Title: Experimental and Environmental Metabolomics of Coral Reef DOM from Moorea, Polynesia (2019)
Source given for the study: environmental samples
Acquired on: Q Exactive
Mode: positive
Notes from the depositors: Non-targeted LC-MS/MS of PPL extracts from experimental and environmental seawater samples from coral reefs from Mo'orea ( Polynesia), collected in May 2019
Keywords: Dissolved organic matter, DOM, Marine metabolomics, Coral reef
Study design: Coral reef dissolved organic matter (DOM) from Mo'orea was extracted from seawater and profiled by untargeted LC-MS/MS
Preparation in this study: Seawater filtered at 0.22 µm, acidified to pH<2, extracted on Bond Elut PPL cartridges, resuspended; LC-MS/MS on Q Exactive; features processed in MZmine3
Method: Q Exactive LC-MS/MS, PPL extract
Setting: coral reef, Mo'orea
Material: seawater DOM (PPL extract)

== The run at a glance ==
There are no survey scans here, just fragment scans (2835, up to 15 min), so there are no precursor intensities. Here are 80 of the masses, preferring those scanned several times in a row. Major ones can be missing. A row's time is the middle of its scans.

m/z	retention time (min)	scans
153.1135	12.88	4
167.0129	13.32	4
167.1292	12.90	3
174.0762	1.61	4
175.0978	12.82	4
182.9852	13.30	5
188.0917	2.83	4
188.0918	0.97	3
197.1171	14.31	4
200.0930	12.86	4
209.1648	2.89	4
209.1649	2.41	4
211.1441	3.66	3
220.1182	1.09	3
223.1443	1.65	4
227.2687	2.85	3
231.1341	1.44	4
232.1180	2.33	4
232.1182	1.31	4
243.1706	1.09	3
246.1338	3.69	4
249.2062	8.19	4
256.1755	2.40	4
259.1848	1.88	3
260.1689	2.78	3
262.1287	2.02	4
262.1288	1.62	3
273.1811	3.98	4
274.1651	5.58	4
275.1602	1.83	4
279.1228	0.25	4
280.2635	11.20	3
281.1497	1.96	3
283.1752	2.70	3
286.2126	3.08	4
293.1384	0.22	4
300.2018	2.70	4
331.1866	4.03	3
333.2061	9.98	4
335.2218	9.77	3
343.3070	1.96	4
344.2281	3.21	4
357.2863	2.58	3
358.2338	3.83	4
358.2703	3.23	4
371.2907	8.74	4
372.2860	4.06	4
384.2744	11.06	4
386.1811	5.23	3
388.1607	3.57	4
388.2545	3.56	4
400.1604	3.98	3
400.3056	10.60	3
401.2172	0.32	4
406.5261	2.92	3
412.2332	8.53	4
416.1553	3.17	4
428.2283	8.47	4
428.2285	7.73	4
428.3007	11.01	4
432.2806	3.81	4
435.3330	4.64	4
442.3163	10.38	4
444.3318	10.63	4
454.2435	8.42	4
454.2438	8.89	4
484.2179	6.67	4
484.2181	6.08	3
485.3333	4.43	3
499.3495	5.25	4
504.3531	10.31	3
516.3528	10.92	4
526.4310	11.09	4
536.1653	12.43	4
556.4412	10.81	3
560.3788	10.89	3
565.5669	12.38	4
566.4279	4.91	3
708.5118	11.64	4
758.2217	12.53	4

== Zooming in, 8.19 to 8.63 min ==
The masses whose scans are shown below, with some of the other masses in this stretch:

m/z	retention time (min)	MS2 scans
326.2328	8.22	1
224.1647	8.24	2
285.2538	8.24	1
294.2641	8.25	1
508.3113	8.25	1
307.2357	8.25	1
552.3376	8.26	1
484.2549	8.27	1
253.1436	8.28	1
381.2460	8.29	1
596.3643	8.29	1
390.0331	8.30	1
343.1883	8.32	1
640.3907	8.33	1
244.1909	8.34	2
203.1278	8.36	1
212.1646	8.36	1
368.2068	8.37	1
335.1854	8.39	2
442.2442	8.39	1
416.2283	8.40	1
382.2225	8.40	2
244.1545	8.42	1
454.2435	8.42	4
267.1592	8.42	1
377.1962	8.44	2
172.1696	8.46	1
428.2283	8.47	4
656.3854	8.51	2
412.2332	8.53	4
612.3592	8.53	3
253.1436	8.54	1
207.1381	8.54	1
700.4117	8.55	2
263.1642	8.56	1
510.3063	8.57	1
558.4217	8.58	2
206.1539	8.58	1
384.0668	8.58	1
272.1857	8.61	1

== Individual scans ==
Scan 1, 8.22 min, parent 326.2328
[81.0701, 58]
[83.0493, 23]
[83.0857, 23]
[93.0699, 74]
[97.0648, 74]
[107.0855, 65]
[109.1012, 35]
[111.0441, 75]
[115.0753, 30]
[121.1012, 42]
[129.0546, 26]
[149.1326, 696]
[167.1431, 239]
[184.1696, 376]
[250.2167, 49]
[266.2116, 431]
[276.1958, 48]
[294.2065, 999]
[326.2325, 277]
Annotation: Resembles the [M+H]+ spectrum of FA 11:1 amide of valine (m/z 284.2220); the precursor differs by +C2H2O. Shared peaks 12, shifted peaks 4. That gives C18H31NO4 ([M+H]+). Treat the relationship as a lead only.
Annotated peaks: 326.2325 = precursor; 294.2065 = C17H28NO3+ loss of CH4O; 266.2116 = C16H28NO2+ loss of C2H4O2; 167.1431 = C11H19O+ loss of C7H13NO3; 149.1326 = C11H17+ loss of C7H15NO4; 121.1012 = C9H13+; 109.1012 = C8H13+; 107.0855 = C8H11+; 97.0648 = C6H9O+; 93.0699 = C7H9+; 83.0857 = C6H11+; 81.0701 = C6H9+

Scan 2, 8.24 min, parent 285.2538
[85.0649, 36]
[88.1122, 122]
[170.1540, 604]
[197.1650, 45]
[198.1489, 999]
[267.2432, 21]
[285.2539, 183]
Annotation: [M+H]+ of C16H32N2O2; best candidate, uncertain: N,N'-dipentylhexanediamide, CCCCCNC(=O)CCCCC(=O)NCCCCC. Estimated probability 0.59.
Chance of each structure for C16H32N2O2 [M+H]+: N,N'-dipentylhexanediamide, CCCCCNC(=O)CCCCC(=O)NCCCCC: 0.59; N,N'-bis(3-methylbutyl)hexanediamide, CC(C)CCNC(=O)CCCCC(=O)NCCC(C)C: 0.06; something else: 0.35
Annotated peaks: 285.2539 = precursor; 198.1489 = C11H20NO2+ loss of C5H13N; 197.1650 = C11H21N2O+ loss of C5H12O; 170.1540 = C10H20NO+ loss of C6H13NO; 88.1122 = C5H14N+ loss of C11H19NO2

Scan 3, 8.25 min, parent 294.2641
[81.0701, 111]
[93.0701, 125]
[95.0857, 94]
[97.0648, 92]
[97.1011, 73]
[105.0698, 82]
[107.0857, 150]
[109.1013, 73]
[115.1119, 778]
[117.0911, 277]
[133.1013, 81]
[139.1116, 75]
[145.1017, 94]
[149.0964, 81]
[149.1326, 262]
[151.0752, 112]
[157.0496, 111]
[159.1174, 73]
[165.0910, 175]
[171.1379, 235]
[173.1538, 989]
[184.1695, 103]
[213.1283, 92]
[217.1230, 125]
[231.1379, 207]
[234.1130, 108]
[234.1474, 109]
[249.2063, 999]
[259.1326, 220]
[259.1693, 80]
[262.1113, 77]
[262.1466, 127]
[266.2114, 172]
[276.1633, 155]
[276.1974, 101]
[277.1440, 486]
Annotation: Ion C15H36NO4+, likely [M+NH4]+ of C15H32O4; structure open.

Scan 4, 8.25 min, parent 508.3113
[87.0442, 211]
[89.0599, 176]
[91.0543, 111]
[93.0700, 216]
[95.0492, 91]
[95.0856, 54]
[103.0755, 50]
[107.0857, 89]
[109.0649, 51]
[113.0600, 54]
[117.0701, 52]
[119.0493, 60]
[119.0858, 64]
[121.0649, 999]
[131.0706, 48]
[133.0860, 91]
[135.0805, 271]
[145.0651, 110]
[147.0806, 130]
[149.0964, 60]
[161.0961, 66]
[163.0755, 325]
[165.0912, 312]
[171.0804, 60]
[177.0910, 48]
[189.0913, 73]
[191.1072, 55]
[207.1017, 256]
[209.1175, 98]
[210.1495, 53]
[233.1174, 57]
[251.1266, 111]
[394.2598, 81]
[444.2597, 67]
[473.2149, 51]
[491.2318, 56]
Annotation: Ion C24H46NO10+, likely [M+NH4]+ of C24H42O10; structure open. Estimated probability 0.72.
Annotated peaks: 444.2597 = C22H38NO8+; 394.2598 = C22H36NO5+; 233.1174 = C14H17O3+; 210.1495 = C12H20NO2+; 209.1175 = C12H17O3+; 207.1017 = C12H15O3+; 191.1072 = C12H15O2+; 189.0913 = C12H13O2+; 177.0910 = C11H13O2+; 171.0804 = C12H11O+; 165.0912 = C10H13O2+; 163.0755 = C10H11O2+; 161.0961 = C11H13O+; 149.0964 = C10H13O+; 147.0806 = C10H11O+; 145.0651 = C10H9O+; 135.0805 = C9H11O+; 133.0860 = C6H13O3+; 131.0706 = C6H11O3+; 121.0649 = C8H9O+; 119.0858 = C9H11+; 119.0493 = C8H7O+; 117.0701 = C9H9+; 113.0600 = C6H9O2+; 109.0649 = C7H9O+; 107.0857 = C8H11+; 103.0755 = C5H11O2+; 95.0856 = C7H11+; 95.0492 = C6H7O+; 93.0700 = C7H9+; 91.0543 = C7H7+; 89.0599 = C4H9O2+; 87.0442 = C4H7O2+

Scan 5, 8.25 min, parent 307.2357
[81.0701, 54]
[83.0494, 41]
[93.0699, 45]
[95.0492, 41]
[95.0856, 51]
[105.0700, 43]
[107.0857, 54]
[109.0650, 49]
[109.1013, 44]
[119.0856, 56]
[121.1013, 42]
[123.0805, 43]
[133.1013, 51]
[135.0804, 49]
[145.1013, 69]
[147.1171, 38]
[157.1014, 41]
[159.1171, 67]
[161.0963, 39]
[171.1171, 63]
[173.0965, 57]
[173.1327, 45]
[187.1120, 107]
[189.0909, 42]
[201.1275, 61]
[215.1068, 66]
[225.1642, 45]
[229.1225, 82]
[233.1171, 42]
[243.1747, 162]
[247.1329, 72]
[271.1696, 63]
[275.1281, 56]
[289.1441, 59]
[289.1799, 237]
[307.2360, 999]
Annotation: Appears at about the same time as scan 2, and together they fit one molecule, C16H32N2O2, as [M+H]+ there and [M+Na]+ here. So this ion is probably C16H32N2NaO2+.

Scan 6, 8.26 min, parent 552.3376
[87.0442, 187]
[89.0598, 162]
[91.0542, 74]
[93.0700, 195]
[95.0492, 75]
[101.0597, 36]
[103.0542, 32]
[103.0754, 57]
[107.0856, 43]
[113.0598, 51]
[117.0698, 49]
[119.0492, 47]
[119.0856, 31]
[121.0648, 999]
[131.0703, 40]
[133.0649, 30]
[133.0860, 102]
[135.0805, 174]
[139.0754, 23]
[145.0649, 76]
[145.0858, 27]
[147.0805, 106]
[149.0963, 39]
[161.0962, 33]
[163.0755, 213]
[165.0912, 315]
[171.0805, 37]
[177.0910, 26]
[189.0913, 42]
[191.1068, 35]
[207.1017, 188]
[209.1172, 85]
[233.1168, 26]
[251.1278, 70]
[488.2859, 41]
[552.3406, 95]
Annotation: Tentatively OCCOCCOCCOCCOCCOCCOCCOCCOCCOCCOc1ccccc1 or a related isomer (C26H46O11, [M+NH4]+). Estimated probability 0.50.
Chance of each structure for C26H46O11 [M+NH4]+: OCCOCCOCCOCCOCCOCCOCCOCCOCCOCCOc1ccccc1: 0.16; something else: 0.84
Annotated peaks: 552.3406 = precursor; 488.2859 = C24H42NO9+; 251.1278 = C14H19O4+; 209.1172 = C12H17O3+; 207.1017 = C12H15O3+; 189.0913 = C12H13O2+; 165.0912 = C10H13O2+; 163.0755 = C10H11O2+; 147.0805 = C10H11O+; 145.0649 = C10H9O+; 135.0805 = C9H11O+; 133.0860 = C6H13O3+; 121.0648 = C8H9O+; 119.0492 = C8H7O+; 117.0698 = C9H9+; 113.0598 = C6H9O2+; 107.0856 = C8H11+; 103.0754 = C5H11O2+; 95.0492 = C6H7O+; 93.0700 = C7H9+; 91.0542 = C7H7+; 89.0598 = C4H9O2+; 87.0442 = C4H7O2+

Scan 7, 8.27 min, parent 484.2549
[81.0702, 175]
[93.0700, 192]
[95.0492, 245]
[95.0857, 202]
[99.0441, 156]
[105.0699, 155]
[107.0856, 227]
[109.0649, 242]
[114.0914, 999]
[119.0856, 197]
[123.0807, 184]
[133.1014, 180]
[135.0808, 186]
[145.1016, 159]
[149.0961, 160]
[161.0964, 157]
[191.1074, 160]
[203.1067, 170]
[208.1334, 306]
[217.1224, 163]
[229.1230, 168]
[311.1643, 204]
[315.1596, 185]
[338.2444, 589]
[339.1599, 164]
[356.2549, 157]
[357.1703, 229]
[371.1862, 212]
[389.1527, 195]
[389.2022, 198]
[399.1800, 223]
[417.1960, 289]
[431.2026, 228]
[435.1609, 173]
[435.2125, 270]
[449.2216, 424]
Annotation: Composition C24H38NO9+; not identified further. A better scan would help confirm this. Estimated probability 0.97.
Annotated peaks: 399.1800 = C23H27O6+; 371.1862 = C22H27O5+; 357.1703 = C21H25O5+; 339.1599 = C21H23O4+; 338.2444 = C20H34O4+•; 229.1230 = C15H17O2+; 217.1224 = C14H17O2+; 208.1334 = C12H18NO2+; 203.1067 = C13H15O2+; 191.1074 = C12H15O2+; 161.0964 = C11H13O+; 149.0961 = C10H13O+; 145.1016 = C11H13+; 135.0808 = C9H11O+; 133.1014 = C10H13+; 123.0807 = C8H11O+; 119.0856 = C9H11+; 109.0649 = C7H9O+; 107.0856 = C8H11+; 105.0699 = C8H9+; 99.0441 = C5H7O2+; 95.0857 = C7H11+; 95.0492 = C6H7O+; 93.0700 = C7H9+; 81.0702 = C6H9+

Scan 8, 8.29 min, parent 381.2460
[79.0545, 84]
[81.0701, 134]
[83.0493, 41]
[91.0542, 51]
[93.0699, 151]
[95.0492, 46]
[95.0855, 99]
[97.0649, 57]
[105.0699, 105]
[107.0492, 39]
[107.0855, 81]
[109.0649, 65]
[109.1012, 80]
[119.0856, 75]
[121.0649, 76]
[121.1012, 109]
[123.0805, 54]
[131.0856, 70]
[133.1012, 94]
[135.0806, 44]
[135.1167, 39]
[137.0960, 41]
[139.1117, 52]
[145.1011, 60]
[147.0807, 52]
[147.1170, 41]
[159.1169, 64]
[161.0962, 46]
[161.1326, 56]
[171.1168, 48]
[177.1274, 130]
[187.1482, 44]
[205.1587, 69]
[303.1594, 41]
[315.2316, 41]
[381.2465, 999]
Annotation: Tentative formulas, best first: C22H37O3S+ 0.54. Assuming C22H37O3S+: fragment formulas: 315.2316 C21H31O2+, 205.1587 C14H21O+, 187.1482 C14H19+, 177.1274 C12H17O+, 171.1168 C13H15+, 161.1326 C12H17+, 161.0962 C11H13O+, 159.1169 C12H15+, 147.1170 C11H15+, 147.0807 C10H11O+, 145.1011 C11H13+, 139.1117 C9H15O+, 137.0960 C9H13O+, 135.1167 C10H15+, 135.0806 C9H11O+, 133.1012 C10H13+, 131.0856 C10H11+, 123.0805 C8H11O+, 121.1012 C9H13+, 121.0649 C8H9O+, 119.0856 C9H11+, 109.1012 C8H13+, 109.0649 C7H9O+, 107.0855 C8H11+, 107.0492 C7H7O+, 105.0699 C8H9+, 97.0649 C6H9O+, 95.0855 C7H11+, 95.0492 C6H7O+, 93.0699 C7H9+, 91.0542 C7H7+, 83.0493 C5H7O+, 81.0701 C6H9+, 79.0545 C6H7+.

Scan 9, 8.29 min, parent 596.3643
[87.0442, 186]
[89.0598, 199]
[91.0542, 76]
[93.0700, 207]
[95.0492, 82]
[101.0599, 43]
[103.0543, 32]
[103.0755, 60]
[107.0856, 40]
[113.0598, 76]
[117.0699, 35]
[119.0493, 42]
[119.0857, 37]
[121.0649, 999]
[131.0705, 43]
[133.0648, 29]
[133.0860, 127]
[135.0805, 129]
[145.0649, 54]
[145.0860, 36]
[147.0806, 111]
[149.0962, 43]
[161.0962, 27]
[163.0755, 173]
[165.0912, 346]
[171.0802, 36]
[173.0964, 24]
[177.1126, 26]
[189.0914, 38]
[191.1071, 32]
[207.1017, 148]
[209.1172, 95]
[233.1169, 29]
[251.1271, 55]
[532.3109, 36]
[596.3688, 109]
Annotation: Tentatively OCCOCCOCCOCCOCCOCCOCCOCCOCCOCCOCCOc1ccccc1 or a related isomer (C28H50O12, [M+NH4]+). Estimated probability 0.52.
Chance of each structure for C28H50O12 [M+NH4]+: OCCOCCOCCOCCOCCOCCOCCOCCOCCOCCOCCOc1ccccc1: 0.43; something else: 0.57
Annotated peaks: 596.3688 = precursor; 251.1271 = C14H19O4+; 209.1172 = C12H17O3+; 207.1017 = C12H15O3+; 165.0912 = C10H13O2+; 163.0755 = C10H11O2+; 149.0962 = C10H13O+; 147.0806 = C10H11O+; 145.0649 = C10H9O+; 135.0805 = C9H11O+; 133.0860 = C6H13O3+; 131.0705 = C6H11O3+; 121.0649 = C8H9O+; 119.0493 = C8H7O+; 113.0598 = C6H9O2+; 103.0755 = C5H11O2+; 101.0599 = C5H9O2+; 95.0492 = C6H7O+; 93.0700 = C7H9+; 91.0542 = C7H7+; 89.0598 = C4H9O2+; 87.0442 = C4H7O2+

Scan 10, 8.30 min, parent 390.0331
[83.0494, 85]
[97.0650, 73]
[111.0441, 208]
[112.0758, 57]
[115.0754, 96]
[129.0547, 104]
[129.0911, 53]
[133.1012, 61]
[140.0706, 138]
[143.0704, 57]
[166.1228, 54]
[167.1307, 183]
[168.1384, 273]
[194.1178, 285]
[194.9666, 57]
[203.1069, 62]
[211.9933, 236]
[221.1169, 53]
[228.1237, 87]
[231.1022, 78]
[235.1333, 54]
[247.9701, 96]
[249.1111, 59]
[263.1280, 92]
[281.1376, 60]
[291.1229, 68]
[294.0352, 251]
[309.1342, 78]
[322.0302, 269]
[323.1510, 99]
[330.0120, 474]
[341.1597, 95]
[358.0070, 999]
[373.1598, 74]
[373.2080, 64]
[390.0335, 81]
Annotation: Losses from the precursor: CH4O to 358.0070, C2H4O2 to 330.0120. Small ions: 168.1384 C10H18NO+, 166.1228 C10H16NO+, 143.0704 C7H11O3+, 140.0706 C7H10NO2+, 133.1012 C10H13+, 129.0911 C7H13O2+, 129.0547 C6H9O3+, 115.0754 C6H11O2+, 112.0758 C6H10NO+, 111.0441 C6H7O2+, 97.0650 C6H9O+, 83.0494 C5H7O+. Tentative formulas, best first: C16H18Cl2NO4S+ 0.19.

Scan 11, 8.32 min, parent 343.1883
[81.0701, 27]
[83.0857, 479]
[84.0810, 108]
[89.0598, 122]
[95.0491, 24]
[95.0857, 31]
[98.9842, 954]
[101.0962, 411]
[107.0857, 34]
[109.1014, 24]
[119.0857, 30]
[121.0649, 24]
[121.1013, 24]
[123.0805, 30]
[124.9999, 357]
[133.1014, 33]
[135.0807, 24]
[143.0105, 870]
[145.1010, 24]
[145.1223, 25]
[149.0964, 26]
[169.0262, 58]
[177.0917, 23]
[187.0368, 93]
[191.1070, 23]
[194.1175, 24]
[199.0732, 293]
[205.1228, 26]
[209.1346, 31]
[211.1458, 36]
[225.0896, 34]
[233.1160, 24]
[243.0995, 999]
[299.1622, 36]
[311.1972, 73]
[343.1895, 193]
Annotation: Small ions: 101.0962 C6H13O+, 89.0598 C4H9O2+, 84.0810 C5H10N+, 83.0857 C6H11+.

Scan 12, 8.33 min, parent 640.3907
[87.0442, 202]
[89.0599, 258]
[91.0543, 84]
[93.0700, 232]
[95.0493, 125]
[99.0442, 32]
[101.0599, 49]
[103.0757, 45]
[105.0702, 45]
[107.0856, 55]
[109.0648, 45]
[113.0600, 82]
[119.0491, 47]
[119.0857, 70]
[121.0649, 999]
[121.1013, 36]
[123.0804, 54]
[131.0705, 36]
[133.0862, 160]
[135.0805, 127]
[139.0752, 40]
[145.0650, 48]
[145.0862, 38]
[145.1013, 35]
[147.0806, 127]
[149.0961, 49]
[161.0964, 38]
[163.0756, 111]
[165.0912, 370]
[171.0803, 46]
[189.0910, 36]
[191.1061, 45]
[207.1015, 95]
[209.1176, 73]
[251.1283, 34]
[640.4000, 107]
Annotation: [M+NH4]+ of C30H54O13, probably OCCOCCOCCOCCOCCOCCOCCOCCOCCOCCOCCOCCOc1ccccc1. Estimated probability 0.72.
Chance of each structure for C30H54O13 [M+NH4]+: OCCOCCOCCOCCOCCOCCOCCOCCOCCOCCOCCOCCOc1ccccc1: 0.72; something else: 0.28
Annotated peaks: 209.1176 = C12H17O3+; 207.1015 = C12H15O3+; 191.1061 = C12H15O2+; 171.0803 = C12H11O+; 165.0912 = C10H13O2+; 163.0756 = C10H11O2+; 149.0961 = C10H13O+; 147.0806 = C10H11O+; 145.0650 = C10H9O+; 135.0805 = C9H11O+; 133.0862 = C6H13O3+; 123.0804 = C8H11O+; 121.0649 = C8H9O+; 119.0857 = C9H11+; 119.0491 = C8H7O+; 113.0600 = C6H9O2+; 109.0648 = C7H9O+; 107.0856 = C8H11+; 105.0702 = C8H9+; 103.0757 = C5H11O2+; 101.0599 = C5H9O2+; 95.0493 = C6H7O+; 93.0700 = C7H9+; 91.0543 = C7H7+; 89.0599 = C4H9O2+; 87.0442 = C4H7O2+

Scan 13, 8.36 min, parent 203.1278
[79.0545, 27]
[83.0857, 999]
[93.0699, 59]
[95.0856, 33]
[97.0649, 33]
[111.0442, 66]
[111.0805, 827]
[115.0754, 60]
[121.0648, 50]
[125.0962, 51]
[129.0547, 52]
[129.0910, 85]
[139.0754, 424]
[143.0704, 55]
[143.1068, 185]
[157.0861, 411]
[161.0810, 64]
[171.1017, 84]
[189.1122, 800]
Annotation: Ion C10H19O4+, likely [M+H]+ of C10H18O4; structure open. Estimated probability 0.99.
Chance of each structure for C10H18O4 [M+H]+: 8-ethoxy-8-oxooctanoic acid, CCOC(=O)CCCCCCC(=O)O: 0.18; Dimethyl suberate, COC(=O)CCCCCCC(=O)OC: 0.13; Sebacic acid, O=C(O)CCCCCCCCC(=O)O: 0.09; COC(=O)CCCCCCCC(=O)O: 0.08; something else: 0.52
Annotated peaks: 189.1122 = C9H17O4+ loss of CH2; 171.1017 = C9H15O3+ loss of CH4O; 161.0810 = C7H13O4+ loss of C3H6; 157.0861 = C8H13O3+ loss of C2H6O; 143.1068 = C8H15O2+ loss of C2H4O2; 143.0704 = C7H11O3+ loss of C3H8O; 139.0754 = C8H11O2+; 129.0910 = C7H13O2+ loss of C3H6O2; 129.0547 = C6H9O3+ loss of C4H10O; 125.0962 = C8H13O+ loss of C2H6O3; 121.0648 = C8H9O+; 115.0754 = C6H11O2+ loss of C4H8O2; 111.0805 = C7H11O+ loss of C3H8O3; 111.0442 = C6H7O2+; 93.0699 = C7H9+; 83.0857 = C6H11+ loss of C4H8O4

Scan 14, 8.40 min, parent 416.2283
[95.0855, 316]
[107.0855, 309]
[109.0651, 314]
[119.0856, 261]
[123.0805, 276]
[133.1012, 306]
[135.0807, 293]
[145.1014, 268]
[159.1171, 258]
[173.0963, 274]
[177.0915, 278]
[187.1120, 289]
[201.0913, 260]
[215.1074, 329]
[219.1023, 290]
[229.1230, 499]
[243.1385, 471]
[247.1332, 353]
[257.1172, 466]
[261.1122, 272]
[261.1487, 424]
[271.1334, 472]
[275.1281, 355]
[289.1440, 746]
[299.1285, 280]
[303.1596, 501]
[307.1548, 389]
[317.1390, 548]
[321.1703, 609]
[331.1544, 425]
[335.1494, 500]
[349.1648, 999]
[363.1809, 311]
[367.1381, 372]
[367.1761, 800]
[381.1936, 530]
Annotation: Ion C20H34NO8+, likely [M+NH4]+ of C20H30O8; structure open. Estimated probability 0.98.
Annotated peaks: 367.1761 = C19H27O7+; 363.1809 = C20H27O6+ loss of 2 H2O + NH3; 349.1648 = C19H25O6+; 335.1494 = C18H23O6+; 331.1544 = C19H23O5+; 321.1703 = C18H25O5+; 317.1390 = C18H21O5+; 307.1548 = C17H23O5+; 303.1596 = C18H23O4+; 299.1285 = C18H19O4+; 289.1440 = C17H21O4+; 271.1334 = C17H19O3+; 219.1023 = C13H15O3+; 215.1074 = C14H15O2+; 201.0913 = C13H13O2+; 187.1120 = C13H15O+; 177.0915 = C11H13O2+; 173.0963 = C12H13O+; 159.1171 = C12H15+; 145.1014 = C11H13+; 135.0807 = C9H11O+; 133.1012 = C10H13+; 123.0805 = C8H11O+; 119.0856 = C9H11+; 109.0651 = C7H9O+; 107.0855 = C8H11+; 95.0855 = C7H11+

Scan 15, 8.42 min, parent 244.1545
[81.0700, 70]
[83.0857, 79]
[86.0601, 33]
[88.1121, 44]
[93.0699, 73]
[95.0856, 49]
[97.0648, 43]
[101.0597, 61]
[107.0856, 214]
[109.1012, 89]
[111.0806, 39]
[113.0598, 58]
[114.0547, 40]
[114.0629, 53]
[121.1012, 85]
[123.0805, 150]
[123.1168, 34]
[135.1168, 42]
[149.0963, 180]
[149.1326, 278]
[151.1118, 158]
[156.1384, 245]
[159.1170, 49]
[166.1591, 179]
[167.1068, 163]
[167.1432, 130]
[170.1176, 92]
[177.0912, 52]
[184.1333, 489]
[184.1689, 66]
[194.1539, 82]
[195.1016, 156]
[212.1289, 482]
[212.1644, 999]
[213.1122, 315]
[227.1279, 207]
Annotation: Composition C12H22NO4+; not identified further. Estimated probability 0.98.
Annotated peaks: 227.1279 = C12H19O4+ loss of NH3; 213.1122 = C11H17O4+ loss of CH5N; 212.1289 = C11H18NO3+ loss of CH4O; 195.1016 = C11H15O3+; 184.1333 = C10H18NO2+ loss of C2H4O2; 177.0912 = C11H13O2+; 170.1176 = C9H16NO2+ loss of C3H6O2; 167.1432 = C11H19O+ loss of CH3NO3; 167.1068 = C10H15O2+ loss of C2H7NO2; 166.1591 = C11H20N+ loss of CH2O4; 156.1384 = C9H18NO+ loss of C3H4O3; 151.1118 = C10H15O+ loss of C2H7NO3; 149.1326 = C11H17+ loss of CH5NO4; 149.0963 = C10H13O+; 135.1168 = C10H15+ loss of C2H7NO4; 123.0805 = C8H11O+ loss of C4H11NO3; 121.1012 = C9H13+ loss of C3H9NO4; 114.0547 = C5H8NO2+ loss of C7H14O2; 113.0598 = C6H9O2+ loss of C6H13NO2; 109.1012 = C8H13+ loss of C4H9NO4; 107.0856 = C8H11+ loss of C4H11NO4; 101.0597 = C5H9O2+ loss of C7H13NO2; 97.0648 = C6H9O+ loss of C6H13NO3; 95.0856 = C7H11+ loss of C5H11NO4; 93.0699 = C7H9+ loss of C5H13NO4; 88.1121 = C5H14N+ loss of C7H8O4; 83.0857 = C6H11+ loss of C6H11NO4; 81.0700 = C6H9+ loss of C6H13NO4

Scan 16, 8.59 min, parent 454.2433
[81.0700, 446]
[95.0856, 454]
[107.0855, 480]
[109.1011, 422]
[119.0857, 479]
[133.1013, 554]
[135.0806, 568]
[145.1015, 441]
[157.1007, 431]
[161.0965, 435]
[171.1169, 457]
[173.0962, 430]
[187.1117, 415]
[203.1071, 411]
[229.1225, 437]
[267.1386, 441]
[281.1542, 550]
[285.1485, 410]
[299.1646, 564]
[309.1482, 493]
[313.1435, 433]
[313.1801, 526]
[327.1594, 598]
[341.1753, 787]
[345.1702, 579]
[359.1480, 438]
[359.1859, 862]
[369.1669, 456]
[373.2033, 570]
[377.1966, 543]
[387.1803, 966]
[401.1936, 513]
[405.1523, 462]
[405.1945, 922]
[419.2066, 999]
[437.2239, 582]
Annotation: Ion C23H36NO8+, likely [M+NH4]+ of C23H32O8; structure open. Estimated probability 0.99.
Annotated peaks: 419.2066 = C23H31O7+ loss of H2O + NH3; 387.1803 = C22H27O6+; 377.1966 = C21H29O6+ loss of C2H7NO2; 359.1859 = C21H27O5+; 359.1480 = C20H23O6+; 345.1702 = C20H25O5+; 341.1753 = C21H25O4+; 327.1594 = C20H23O4+; 313.1801 = C20H25O3+; 309.1482 = C20H21O3+; 229.1225 = C15H17O2+; 203.1071 = C13H15O2+; 187.1117 = C13H15O+; 173.0962 = C12H13O+; 171.1169 = C13H15+; 161.0965 = C11H13O+; 157.1007 = C12H13+; 145.1015 = C11H13+; 135.0806 = C9H11O+; 133.1013 = C10H13+; 119.0857 = C9H11+; 109.1011 = C8H13+; 107.0855 = C8H11+; 95.0856 = C7H11+; 81.0700 = C6H9+

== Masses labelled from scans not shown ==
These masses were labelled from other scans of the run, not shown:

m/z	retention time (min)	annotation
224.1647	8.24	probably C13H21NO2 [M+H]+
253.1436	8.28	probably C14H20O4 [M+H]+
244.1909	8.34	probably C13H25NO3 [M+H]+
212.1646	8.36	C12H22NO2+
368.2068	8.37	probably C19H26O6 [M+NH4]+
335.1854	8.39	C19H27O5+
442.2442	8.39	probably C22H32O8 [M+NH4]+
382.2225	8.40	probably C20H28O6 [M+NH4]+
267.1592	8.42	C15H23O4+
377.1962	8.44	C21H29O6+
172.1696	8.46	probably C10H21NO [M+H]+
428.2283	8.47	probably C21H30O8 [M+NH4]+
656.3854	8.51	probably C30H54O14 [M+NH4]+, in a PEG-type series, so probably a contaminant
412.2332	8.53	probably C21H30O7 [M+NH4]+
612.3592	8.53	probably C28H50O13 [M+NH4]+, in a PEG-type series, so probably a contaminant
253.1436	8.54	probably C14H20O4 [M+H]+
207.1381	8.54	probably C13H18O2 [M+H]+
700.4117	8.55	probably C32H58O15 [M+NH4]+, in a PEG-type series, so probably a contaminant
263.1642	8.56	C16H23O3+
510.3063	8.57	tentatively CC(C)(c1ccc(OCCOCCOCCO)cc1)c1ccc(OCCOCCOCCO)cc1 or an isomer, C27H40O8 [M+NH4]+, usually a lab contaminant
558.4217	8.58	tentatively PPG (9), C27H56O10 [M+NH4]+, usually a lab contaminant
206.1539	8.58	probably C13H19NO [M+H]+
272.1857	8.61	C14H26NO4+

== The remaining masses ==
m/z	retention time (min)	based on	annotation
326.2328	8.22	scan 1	probably C18H31NO4 [M+H]+
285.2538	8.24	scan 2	tentatively N,N'-dipentylhexanediamide, C16H32N2O2 [M+H]+, usually a lab contaminant
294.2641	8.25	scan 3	probably C15H32O4 [M+NH4]+
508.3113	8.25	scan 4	probably C24H42O10 [M+NH4]+, in a PEG-type series, so probably a contaminant
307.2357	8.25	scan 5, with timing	probably [M+Na]+ of the molecule that gives 285.2538 (tentatively N,N'-dipentylhexanediamide), usually a lab contaminant
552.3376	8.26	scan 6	tentatively OCCOCCOCCOCCOCCOCCOCCOCCOCCOCCOc1ccccc1 or an isomer, C26H46O11 [M+NH4]+, usually a lab contaminant
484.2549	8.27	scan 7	probably C24H38NO9+
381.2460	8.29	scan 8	unknown
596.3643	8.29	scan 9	tentatively OCCOCCOCCOCCOCCOCCOCCOCCOCCOCCOCCOc1ccccc1 or an isomer, C28H50O12 [M+NH4]+, usually a lab contaminant
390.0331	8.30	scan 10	unknown
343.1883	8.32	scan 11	unknown
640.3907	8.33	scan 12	likely OCCOCCOCCOCCOCCOCCOCCOCCOCCOCCOCCOCCOc1ccccc1, C30H54O13 [M+NH4]+, usually a lab contaminant
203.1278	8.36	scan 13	probably C10H18O4 [M+H]+
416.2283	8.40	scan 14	probably C20H30O8 [M+NH4]+
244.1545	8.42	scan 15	C12H22NO4+
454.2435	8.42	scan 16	probably C23H32O8 [M+NH4]+
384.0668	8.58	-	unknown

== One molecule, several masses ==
- At 8.24 min, 2 masses probably come from one molecule, tentatively N,N'-dipentylhexanediamide (C16H32N2O2), usually a lab contaminant: 285.2538 [M+H]+ and 307.2357 [M+Na]+.